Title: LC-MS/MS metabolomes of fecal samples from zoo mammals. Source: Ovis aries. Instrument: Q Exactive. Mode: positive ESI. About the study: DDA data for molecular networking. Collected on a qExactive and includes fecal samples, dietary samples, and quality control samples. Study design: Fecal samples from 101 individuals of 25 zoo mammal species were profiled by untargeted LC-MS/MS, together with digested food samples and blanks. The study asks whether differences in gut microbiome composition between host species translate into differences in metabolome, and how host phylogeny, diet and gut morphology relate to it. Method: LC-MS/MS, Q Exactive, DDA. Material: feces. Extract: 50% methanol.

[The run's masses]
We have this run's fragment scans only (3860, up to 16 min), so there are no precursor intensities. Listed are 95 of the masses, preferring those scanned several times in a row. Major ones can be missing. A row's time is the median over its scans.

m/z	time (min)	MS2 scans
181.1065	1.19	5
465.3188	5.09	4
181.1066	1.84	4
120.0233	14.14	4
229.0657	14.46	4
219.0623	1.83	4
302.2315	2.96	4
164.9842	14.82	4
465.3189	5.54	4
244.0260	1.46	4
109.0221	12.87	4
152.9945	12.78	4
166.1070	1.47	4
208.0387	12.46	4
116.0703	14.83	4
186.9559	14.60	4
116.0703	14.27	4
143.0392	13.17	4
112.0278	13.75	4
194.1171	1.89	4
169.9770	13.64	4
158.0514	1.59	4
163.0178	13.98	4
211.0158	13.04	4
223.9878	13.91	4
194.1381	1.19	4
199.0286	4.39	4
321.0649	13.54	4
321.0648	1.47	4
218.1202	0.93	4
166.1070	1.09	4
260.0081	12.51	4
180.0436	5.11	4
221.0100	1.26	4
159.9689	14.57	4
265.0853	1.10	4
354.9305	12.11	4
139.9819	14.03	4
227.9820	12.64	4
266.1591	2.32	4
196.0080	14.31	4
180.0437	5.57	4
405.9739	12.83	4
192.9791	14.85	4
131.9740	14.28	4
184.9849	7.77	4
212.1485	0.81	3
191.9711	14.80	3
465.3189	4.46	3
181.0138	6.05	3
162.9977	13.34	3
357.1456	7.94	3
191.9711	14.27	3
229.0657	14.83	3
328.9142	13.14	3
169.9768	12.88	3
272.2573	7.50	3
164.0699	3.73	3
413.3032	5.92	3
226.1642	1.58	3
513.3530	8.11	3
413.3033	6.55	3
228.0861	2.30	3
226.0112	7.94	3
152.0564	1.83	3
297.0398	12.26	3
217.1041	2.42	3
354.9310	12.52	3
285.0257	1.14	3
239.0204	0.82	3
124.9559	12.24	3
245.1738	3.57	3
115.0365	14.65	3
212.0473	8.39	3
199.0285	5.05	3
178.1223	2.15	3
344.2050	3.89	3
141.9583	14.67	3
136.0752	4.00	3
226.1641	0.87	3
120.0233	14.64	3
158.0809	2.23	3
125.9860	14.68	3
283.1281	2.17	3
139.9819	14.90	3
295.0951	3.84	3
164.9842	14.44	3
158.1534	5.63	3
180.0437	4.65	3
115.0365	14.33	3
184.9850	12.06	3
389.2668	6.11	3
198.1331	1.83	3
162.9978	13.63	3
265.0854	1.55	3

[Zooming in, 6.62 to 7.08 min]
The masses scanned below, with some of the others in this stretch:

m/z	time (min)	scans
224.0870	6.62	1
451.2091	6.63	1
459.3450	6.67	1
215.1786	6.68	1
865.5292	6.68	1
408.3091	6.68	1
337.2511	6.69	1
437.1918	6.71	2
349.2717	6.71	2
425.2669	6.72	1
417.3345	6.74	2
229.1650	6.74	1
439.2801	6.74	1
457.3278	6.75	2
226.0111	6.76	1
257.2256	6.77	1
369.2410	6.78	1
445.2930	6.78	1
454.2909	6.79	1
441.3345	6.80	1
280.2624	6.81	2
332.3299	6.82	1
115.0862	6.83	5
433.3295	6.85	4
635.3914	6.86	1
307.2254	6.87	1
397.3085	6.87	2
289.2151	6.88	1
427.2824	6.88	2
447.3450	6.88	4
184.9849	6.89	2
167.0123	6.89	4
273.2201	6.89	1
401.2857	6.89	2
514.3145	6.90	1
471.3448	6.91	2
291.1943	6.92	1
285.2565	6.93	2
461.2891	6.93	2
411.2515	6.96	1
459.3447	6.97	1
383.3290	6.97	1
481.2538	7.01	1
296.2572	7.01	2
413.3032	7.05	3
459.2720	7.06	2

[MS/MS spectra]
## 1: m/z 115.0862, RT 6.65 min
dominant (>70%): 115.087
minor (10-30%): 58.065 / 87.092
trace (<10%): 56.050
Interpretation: Tentatively 1,3-Dimethyl-2-imidazolidinone, CN1CCN(C)C1=O (C5H10N2O, [M+H]+).
Fragment ions: 56.050 = C3H6N+ (loss of C2H5NO); 58.065 = C3H8N+ (loss of C2H3NO); 87.092 = C4H11N2+ (loss of CO); 115.087 = C5H11N2O+ (precursor)
Candidates for C5H10N2O [M+H]+, with the chance of each: 1,3-Dimethyl-2-imidazolidinone, CN1CCN(C)C1=O (0.68); 1-methylpiperazin-2-one, CN1CCNCC1=O (0.07); not listed (0.25)

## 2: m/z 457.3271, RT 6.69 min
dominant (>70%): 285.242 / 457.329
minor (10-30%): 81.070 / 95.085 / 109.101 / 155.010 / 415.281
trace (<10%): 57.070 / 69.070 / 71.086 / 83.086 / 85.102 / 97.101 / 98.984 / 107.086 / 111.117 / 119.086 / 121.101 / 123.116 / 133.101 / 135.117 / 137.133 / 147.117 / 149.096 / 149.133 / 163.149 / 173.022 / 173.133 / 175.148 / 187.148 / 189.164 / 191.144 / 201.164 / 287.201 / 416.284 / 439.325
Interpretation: Tentative composition C27H46NaO4+. Another ion of the same compound would help confirm this.
Fragment ions: 57.070 = C4H9+; 69.070 = C5H9+; 81.070 = C6H9+; 83.086 = C6H11+; 95.085 = C7H11+; 97.101 = C7H13+; 107.086 = C8H11+; 109.101 = C8H13+; 111.117 = C8H15+; 121.101 = C9H13+; 123.116 = C9H15+; 133.101 = C10H13+; 135.117 = C10H15+; 137.133 = C10H17+; 147.117 = C11H15+; 187.148 = C14H19+; 201.164 = C15H21+; 285.242 = C17H33O3+ (loss of C10H13NaO); 287.201 = C19H27O2+; 415.281 = C24H40NaO4+ (loss of C3H6); 457.329 = C27H46NaO4+ (precursor)

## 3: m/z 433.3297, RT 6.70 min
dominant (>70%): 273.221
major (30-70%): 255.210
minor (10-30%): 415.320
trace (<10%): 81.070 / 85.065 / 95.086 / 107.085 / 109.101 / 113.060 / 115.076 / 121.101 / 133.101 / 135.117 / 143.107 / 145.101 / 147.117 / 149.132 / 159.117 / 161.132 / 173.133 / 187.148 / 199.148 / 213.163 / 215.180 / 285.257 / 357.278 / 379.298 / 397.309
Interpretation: Composition C27H45O4+; not identified further.
Fragment ions: 113.060 = C6H9O2+; 147.117 = C11H15+; 255.210 = C19H27+ (loss of C8H18O4); 273.221 = C19H29O+ (loss of C8H16O3); 357.278 = C24H37O2+ (loss of C3H8O2); 415.320 = C27H43O3+ (loss of H2O)

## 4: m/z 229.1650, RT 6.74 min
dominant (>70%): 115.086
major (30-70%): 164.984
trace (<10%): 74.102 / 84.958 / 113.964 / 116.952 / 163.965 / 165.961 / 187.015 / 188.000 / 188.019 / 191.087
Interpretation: Composition C10H21N4O2+; not identified further.
Fragment ions: 115.086 = C5H11N2O+ (loss of C5H10N2O)

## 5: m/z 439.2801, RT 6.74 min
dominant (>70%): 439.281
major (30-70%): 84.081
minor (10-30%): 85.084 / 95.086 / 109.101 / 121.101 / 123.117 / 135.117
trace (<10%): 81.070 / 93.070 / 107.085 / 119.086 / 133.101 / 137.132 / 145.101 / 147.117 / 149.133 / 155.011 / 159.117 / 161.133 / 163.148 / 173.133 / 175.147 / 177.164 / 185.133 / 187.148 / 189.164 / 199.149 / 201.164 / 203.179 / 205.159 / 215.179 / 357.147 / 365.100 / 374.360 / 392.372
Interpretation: Low-mass fragments fit 173.133 C13H17+, 163.148 C12H19+, 161.133 C12H17+, 159.117 C12H15+, 149.133 C11H17+, 147.117 C11H15+, 145.101 C11H13+, 137.132 C10H17+, 135.117 C10H15+, 133.101 C10H13+, 123.117 C9H15+, 121.101 C9H13+, 119.086 C9H11+, 109.101 C8H13+, 107.085 C8H11+, 95.086 C7H11+, 93.070 C7H9+, 84.081 C5H10N+, 81.070 C6H9+.

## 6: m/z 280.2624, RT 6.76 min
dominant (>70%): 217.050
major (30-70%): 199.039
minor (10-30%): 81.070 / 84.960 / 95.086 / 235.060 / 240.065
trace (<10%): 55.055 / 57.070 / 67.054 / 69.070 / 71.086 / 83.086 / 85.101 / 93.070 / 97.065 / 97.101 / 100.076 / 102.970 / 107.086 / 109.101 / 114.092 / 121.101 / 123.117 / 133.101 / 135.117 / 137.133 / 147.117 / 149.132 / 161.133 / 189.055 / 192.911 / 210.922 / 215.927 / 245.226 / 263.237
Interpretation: Composition C18H34NO+; not identified further. Another ion of the same compound would help confirm this. Much of the strong signal is not assigned to this ion.

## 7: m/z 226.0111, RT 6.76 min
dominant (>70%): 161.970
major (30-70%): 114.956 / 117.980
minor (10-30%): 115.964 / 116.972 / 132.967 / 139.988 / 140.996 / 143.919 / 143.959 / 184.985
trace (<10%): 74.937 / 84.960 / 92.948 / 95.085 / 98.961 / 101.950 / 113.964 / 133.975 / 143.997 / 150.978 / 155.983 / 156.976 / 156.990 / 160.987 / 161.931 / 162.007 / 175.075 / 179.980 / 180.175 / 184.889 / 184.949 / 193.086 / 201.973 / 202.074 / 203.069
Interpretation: Likely inorganic or metal-containing ion.

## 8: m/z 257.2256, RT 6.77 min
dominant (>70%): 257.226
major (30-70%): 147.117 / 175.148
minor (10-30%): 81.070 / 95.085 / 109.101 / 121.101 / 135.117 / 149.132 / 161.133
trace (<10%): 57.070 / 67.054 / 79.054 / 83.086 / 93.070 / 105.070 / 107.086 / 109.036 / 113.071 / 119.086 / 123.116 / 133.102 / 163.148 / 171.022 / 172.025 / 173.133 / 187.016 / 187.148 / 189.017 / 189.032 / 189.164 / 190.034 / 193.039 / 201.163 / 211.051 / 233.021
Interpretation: Composition C19H29+; not identified further.
Fragment ions: 57.070 = C4H9+; 67.054 = C5H7+ (loss of C14H22); 79.054 = C6H7+ (loss of C13H22); 81.070 = C6H9+ (loss of C13H20); 83.086 = C6H11+ (loss of C13H18); 93.070 = C7H9+ (loss of C12H20); 95.085 = C7H11+ (loss of C12H18); 105.070 = C8H9+ (loss of C11H20); 107.086 = C8H11+ (loss of C11H18); 109.101 = C8H13+ (loss of C11H16); 119.086 = C9H11+ (loss of C10H18); 121.101 = C9H13+ (loss of C10H16); 123.116 = C9H15+ (loss of C10H14); 133.102 = C10H13+ (loss of C9H16); 135.117 = C10H15+ (loss of C9H14); 147.117 = C11H15+ (loss of C8H14); 149.132 = C11H17+ (loss of C8H12); 161.133 = C12H17+ (loss of C7H12); 163.148 = C12H19+ (loss of C7H10); 173.133 = C13H17+ (loss of C6H12); 175.148 = C13H19+ (loss of C6H10); 187.148 = C14H19+ (loss of C5H10); 189.164 = C14H21+ (loss of C5H8); 201.163 = C15H21+ (loss of C4H8); 257.226 = C19H29+ (precursor)
Candidates, with the chance of each: Androstane-3,17-diol, CC12CCC3C(CCC4CC(O)CCC43C)C1CCC2O as [M+H-2H2O]+ (0.17); CC12CCCC1C1CC=C3CC(O)CCC3(C)C1CC2 as [M+H-H2O]+ (0.09); CC12CCCC=C1CCC1C2CCC2(C)C(O)CCC12 as [M+H-H2O]+ (0.09); not listed (0.65)

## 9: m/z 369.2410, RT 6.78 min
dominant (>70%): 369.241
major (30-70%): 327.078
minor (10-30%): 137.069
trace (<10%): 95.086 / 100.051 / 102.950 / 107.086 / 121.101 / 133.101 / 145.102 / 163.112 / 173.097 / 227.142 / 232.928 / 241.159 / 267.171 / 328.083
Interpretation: Tentative composition C24H33O3+. Possibly formed in the source.

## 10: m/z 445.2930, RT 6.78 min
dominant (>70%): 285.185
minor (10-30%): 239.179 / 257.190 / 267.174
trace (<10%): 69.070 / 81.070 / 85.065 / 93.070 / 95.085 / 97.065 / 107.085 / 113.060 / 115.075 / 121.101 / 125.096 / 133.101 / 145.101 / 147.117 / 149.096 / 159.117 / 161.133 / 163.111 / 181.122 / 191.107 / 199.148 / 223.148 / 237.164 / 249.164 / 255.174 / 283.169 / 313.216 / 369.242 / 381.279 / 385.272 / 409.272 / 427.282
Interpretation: Composition C27H41O5+; not identified further.
Fragment ions: 69.070 = C5H9+; 85.065 = C5H9O+; 95.085 = C7H11+; 107.085 = C8H11+; 115.075 = C6H11O2+; 145.101 = C11H13+; 181.122 = C11H17O2+; 191.107 = C12H15O2+; 239.179 = C18H23+; 255.174 = C18H23O+ (loss of C9H18O4); 257.190 = C18H25O+ (loss of C9H16O4); 267.174 = C19H23O+ (loss of C8H18O4); 283.169 = C19H23O2+ (loss of C8H18O3); 285.185 = C19H25O2+ (loss of C8H16O3); 369.242 = C24H33O3+ (loss of C3H8O2); 409.272 = C27H37O3+ (loss of 2 H2O)

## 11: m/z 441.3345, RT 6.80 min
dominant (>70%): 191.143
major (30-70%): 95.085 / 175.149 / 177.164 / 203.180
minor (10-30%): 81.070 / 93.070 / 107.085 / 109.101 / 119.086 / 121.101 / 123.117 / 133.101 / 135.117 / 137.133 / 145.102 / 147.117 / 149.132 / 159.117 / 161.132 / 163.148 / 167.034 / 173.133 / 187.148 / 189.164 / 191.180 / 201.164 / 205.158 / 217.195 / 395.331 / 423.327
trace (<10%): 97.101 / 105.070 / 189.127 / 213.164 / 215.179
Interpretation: Composition C29H45O3+; not identified further.
Fragment ions: 81.070 = C6H9+; 93.070 = C7H9+; 95.085 = C7H11+; 97.101 = C7H13+; 105.070 = C8H9+; 107.085 = C8H11+; 109.101 = C8H13+; 119.086 = C9H11+; 121.101 = C9H13+; 123.117 = C9H15+; 133.101 = C10H13+; 135.117 = C10H15+; 137.133 = C10H17+; 145.102 = C11H13+; 147.117 = C11H15+; 149.132 = C11H17+; 159.117 = C12H15+; 161.132 = C12H17+; 163.148 = C12H19+; 173.133 = C13H17+; 175.149 = C13H19+; 177.164 = C13H21+; 187.148 = C14H19+; 189.127 = C13H17O+; 189.164 = C14H21+; 191.143 = C13H19O+; 191.180 = C14H23+; 201.164 = C15H21+; 203.180 = C15H23+; 205.158 = C14H21O+; 213.164 = C16H21+; 215.179 = C16H23+; 217.195 = C16H25+; 395.331 = C28H43O+ (loss of CH2O2); 423.327 = C29H43O2+ (loss of H2O)

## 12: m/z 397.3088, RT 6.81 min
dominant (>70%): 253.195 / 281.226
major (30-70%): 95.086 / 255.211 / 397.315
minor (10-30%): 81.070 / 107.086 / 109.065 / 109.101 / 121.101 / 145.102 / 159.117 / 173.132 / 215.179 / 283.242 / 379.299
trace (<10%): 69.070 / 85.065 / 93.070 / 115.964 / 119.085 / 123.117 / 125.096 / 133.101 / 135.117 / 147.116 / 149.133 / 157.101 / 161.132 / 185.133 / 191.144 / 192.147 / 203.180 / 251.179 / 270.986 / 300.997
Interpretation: Composition C27H41O2+; not identified further. Possibly formed in the source.
Fragment ions: 69.070 = C5H9+; 81.070 = C6H9+; 85.065 = C5H9O+; 93.070 = C7H9+; 95.086 = C7H11+; 107.086 = C8H11+; 109.065 = C7H9O+; 109.101 = C8H13+; 119.085 = C9H11+; 121.101 = C9H13+; 123.117 = C9H15+; 125.096 = C8H13O+; 133.101 = C10H13+; 135.117 = C10H15+; 145.102 = C11H13+; 147.116 = C11H15+; 149.133 = C11H17+; 157.101 = C12H13+; 159.117 = C12H15+; 161.132 = C12H17+; 173.132 = C13H17+; 185.133 = C14H17+; 191.144 = C13H19O+; 203.180 = C15H23+ (loss of C12H18O2); 215.179 = C16H23+ (loss of C11H18O2); 251.179 = C19H23+ (loss of C8H18O2); 253.195 = C19H25+ (loss of C8H16O2); 255.211 = C19H27+ (loss of C8H14O2); 281.226 = C21H29+ (loss of C6H12O2); 283.242 = C21H31+ (loss of C6H10O2); 379.299 = C27H39O+ (loss of H2O); 397.315 = C27H41O2+ (precursor)

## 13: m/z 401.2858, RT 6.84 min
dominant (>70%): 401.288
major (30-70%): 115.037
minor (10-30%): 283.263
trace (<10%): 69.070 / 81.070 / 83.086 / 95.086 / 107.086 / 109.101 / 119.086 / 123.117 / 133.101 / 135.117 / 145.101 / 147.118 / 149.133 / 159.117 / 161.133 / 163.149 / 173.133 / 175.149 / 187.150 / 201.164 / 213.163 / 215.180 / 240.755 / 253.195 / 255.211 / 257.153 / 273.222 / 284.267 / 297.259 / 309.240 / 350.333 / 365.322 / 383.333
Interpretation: Tentative composition C20H42NaO6+.
Fragment ions: 81.070 = C6H9+; 95.086 = C7H11+; 109.101 = C8H13+; 115.037 = C3H8NaO3+; 135.117 = C10H15+; 161.133 = C12H17+; 273.222 = C19H29O+; 283.263 = C18H35O2+; 309.240 = C17H34NaO3+ (loss of C3H8O3); 401.288 = C20H42NaO6+ (precursor)

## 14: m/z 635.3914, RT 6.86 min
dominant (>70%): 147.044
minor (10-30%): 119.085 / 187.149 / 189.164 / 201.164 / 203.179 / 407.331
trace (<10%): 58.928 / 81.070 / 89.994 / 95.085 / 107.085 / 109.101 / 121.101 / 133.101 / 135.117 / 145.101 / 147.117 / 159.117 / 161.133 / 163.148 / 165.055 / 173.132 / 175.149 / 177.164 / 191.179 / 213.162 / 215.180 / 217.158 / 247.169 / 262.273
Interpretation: C39H55O7+; most likely C39H54O7 as [M+H]+. No structure assigned.
Fragment ions: 81.070 = C6H9+; 95.085 = C7H11+; 107.085 = C8H11+; 109.101 = C8H13+; 119.085 = C9H11+; 121.101 = C9H13+; 133.101 = C10H13+; 135.117 = C10H15+; 145.101 = C11H13+; 147.044 = C9H7O2+; 147.117 = C11H15+; 159.117 = C12H15+; 161.133 = C12H17+; 163.148 = C12H19+; 165.055 = C9H9O3+; 173.132 = C13H17+; 175.149 = C13H19+; 177.164 = C13H21+; 187.149 = C14H19+; 189.164 = C14H21+; 191.179 = C14H23+; 201.164 = C15H21+; 203.179 = C15H23+; 215.180 = C16H23+; 217.158 = C15H21O+; 247.169 = C16H23O2+; 407.331 = C29H43O+

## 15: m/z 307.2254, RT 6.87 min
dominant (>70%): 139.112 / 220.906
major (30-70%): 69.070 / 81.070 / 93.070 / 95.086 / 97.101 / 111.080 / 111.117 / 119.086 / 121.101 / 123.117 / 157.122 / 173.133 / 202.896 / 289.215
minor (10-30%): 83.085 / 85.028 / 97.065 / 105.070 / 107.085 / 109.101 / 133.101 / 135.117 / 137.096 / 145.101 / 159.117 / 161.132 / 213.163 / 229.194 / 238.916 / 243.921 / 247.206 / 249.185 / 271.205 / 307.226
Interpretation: Composition C19H31O3+; not identified further.
Fragment ions: 69.070 = C5H9+; 81.070 = C6H9+; 83.085 = C6H11+; 85.028 = C4H5O2+; 93.070 = C7H9+; 95.086 = C7H11+; 97.065 = C6H9O+; 97.101 = C7H13+; 105.070 = C8H9+; 107.085 = C8H11+; 109.101 = C8H13+ (loss of C11H18O3); 111.080 = C7H11O+ (loss of C12H20O2); 111.117 = C8H15+ (loss of C11H16O3); 119.086 = C9H11+ (loss of C10H20O3); 121.101 = C9H13+ (loss of C10H18O3); 123.117 = C9H15+ (loss of C10H16O3); 133.101 = C10H13+ (loss of C9H18O3); 135.117 = C10H15+ (loss of C9H16O3); 137.096 = C9H13O+ (loss of C10H18O2); 139.112 = C9H15O+ (loss of C10H16O2); 145.101 = C11H13+ (loss of C8H18O3); 157.122 = C9H17O2+ (loss of C10H14O); 159.117 = C12H15+ (loss of C7H16O3); 161.132 = C12H17+ (loss of C7H14O3); 173.133 = C13H17+ (loss of C6H14O3); 213.163 = C16H21+; 229.194 = C17H25+ (loss of C2H6O3); 247.206 = C17H27O+ (loss of C2H4O2); 249.185 = C16H25O2+ (loss of C3H6O); 271.205 = C19H27O+ (loss of 2 H2O); 289.215 = C19H29O2+ (loss of H2O); 307.226 = C19H31O3+ (precursor)

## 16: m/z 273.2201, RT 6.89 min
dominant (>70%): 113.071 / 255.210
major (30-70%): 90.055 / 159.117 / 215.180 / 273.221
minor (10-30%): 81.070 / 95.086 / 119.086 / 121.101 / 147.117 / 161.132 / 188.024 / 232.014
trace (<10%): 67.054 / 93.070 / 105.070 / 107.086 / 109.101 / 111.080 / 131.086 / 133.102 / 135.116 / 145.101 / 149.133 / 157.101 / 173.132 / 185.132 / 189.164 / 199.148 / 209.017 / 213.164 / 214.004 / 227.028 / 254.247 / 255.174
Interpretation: Tentative composition C19H29O+.
Fragment ions: 67.054 = C5H7+; 81.070 = C6H9+ (loss of C13H20O); 93.070 = C7H9+ (loss of C12H20O); 95.086 = C7H11+ (loss of C12H18O); 105.070 = C8H9+ (loss of C11H20O); 107.086 = C8H11+ (loss of C11H18O); 109.101 = C8H13+ (loss of C11H16O); 111.080 = C7H11O+ (loss of C12H18); 119.086 = C9H11+ (loss of C10H18O); 121.101 = C9H13+ (loss of C10H16O); 131.086 = C10H11+ (loss of C9H18O); 133.102 = C10H13+ (loss of C9H16O); 135.116 = C10H15+ (loss of C9H14O); 145.101 = C11H13+ (loss of C8H16O); 147.117 = C11H15+ (loss of C8H14O); 149.133 = C11H17+ (loss of C8H12O); 157.101 = C12H13+ (loss of C7H16O); 159.117 = C12H15+ (loss of C7H14O); 161.132 = C12H17+ (loss of C7H12O); 173.132 = C13H17+ (loss of C6H12O); 185.132 = C14H17+ (loss of C5H12O); 189.164 = C14H21+ (loss of C5H8O); 199.148 = C15H19+ (loss of C4H10O); 213.164 = C16H21+ (loss of C3H8O); 215.180 = C16H23+ (loss of C3H6O); 255.210 = C19H27+ (loss of H2O); 273.221 = C19H29O+ (precursor)
Candidates, with the chance of each: CC12CCC3C(CCC4=CCCCC43C)C1CC(=O)C2 as [M+H]+ (0.16); 5a-Androst-3-en-17-one, CC12CCC3C(CCC4C=CCCC43C)C1CCC2=O as [M+H]+ (0.06); Dihydrotestosterone, CC12CCC3C(CCC4CC(=O)CCC43C)C1CCC2O as [M+H-H2O]+ (0.03); not listed (0.75)

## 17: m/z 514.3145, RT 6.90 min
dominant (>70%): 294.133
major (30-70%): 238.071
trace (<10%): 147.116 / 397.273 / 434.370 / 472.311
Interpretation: Tentative composition C30H44NO6+.
Fragment ions: 238.071 = C11H12NO5+; 294.133 = C15H20NO5+

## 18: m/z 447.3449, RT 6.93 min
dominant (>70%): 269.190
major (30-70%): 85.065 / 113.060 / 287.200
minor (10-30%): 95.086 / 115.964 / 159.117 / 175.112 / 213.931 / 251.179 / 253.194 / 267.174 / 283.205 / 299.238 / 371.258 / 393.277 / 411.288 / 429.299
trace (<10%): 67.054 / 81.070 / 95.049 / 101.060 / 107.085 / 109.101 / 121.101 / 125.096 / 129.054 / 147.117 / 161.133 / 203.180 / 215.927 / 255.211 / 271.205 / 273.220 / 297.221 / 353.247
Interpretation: Composition C28H47O4+; not identified further. A better scan would help confirm this. Much of the strong signal is not assigned to this ion.

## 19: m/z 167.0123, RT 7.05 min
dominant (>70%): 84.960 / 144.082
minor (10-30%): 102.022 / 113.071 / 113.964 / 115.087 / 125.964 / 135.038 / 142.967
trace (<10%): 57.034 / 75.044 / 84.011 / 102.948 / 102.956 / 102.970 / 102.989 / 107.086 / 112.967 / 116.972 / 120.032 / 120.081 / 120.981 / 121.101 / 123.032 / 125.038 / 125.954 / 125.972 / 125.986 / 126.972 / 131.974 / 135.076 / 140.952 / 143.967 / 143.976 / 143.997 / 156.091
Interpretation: Likely inorganic or metal-containing ion. A better scan would help confirm this.

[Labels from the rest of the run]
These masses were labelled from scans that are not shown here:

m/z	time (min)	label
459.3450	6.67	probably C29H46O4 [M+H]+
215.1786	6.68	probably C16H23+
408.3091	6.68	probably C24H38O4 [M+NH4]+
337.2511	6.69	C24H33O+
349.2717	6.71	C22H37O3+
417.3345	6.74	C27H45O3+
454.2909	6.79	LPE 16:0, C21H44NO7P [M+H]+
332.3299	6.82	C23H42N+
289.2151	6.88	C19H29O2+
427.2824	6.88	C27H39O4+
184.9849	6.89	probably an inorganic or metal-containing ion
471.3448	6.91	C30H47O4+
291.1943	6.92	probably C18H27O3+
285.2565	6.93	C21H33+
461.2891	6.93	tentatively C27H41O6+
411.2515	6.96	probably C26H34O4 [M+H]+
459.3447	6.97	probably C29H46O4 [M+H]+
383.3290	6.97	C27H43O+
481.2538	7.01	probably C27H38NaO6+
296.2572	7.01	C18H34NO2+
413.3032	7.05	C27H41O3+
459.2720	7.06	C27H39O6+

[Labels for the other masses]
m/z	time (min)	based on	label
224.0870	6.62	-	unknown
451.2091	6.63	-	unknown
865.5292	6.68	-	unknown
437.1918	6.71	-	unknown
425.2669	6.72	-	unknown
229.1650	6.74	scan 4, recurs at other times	C10H21N4O2+ (perhaps background, or a peak's tail)
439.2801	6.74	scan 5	unknown
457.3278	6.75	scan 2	tentatively C27H46NaO4+
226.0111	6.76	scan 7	probably an inorganic or metal-containing ion
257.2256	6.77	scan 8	C19H29+
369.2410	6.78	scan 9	tentatively C24H33O3+
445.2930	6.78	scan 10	C27H41O5+
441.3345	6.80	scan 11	C29H45O3+
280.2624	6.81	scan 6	probably C18H34NO+ (the spectrum may be mixed)
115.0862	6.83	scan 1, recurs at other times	tentatively 1,3-Dimethyl-2-imidazolidinone, C5H10N2O [M+H]+ (perhaps background, or a peak's tail)
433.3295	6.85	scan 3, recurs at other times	C27H45O4+ (perhaps background, or a peak's tail)
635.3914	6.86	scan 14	probably C39H54O7 [M+H]+
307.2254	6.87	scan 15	C19H31O3+
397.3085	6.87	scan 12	C27H41O2+
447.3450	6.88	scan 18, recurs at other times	probably C28H47O4+ (the spectrum may be mixed) (perhaps background, or a peak's tail)
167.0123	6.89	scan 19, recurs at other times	probably an inorganic or metal-containing ion (perhaps background, or a peak's tail)
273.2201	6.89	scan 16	tentatively C19H29O+
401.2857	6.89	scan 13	tentatively C20H42NaO6+
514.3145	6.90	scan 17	tentatively C30H44NO6+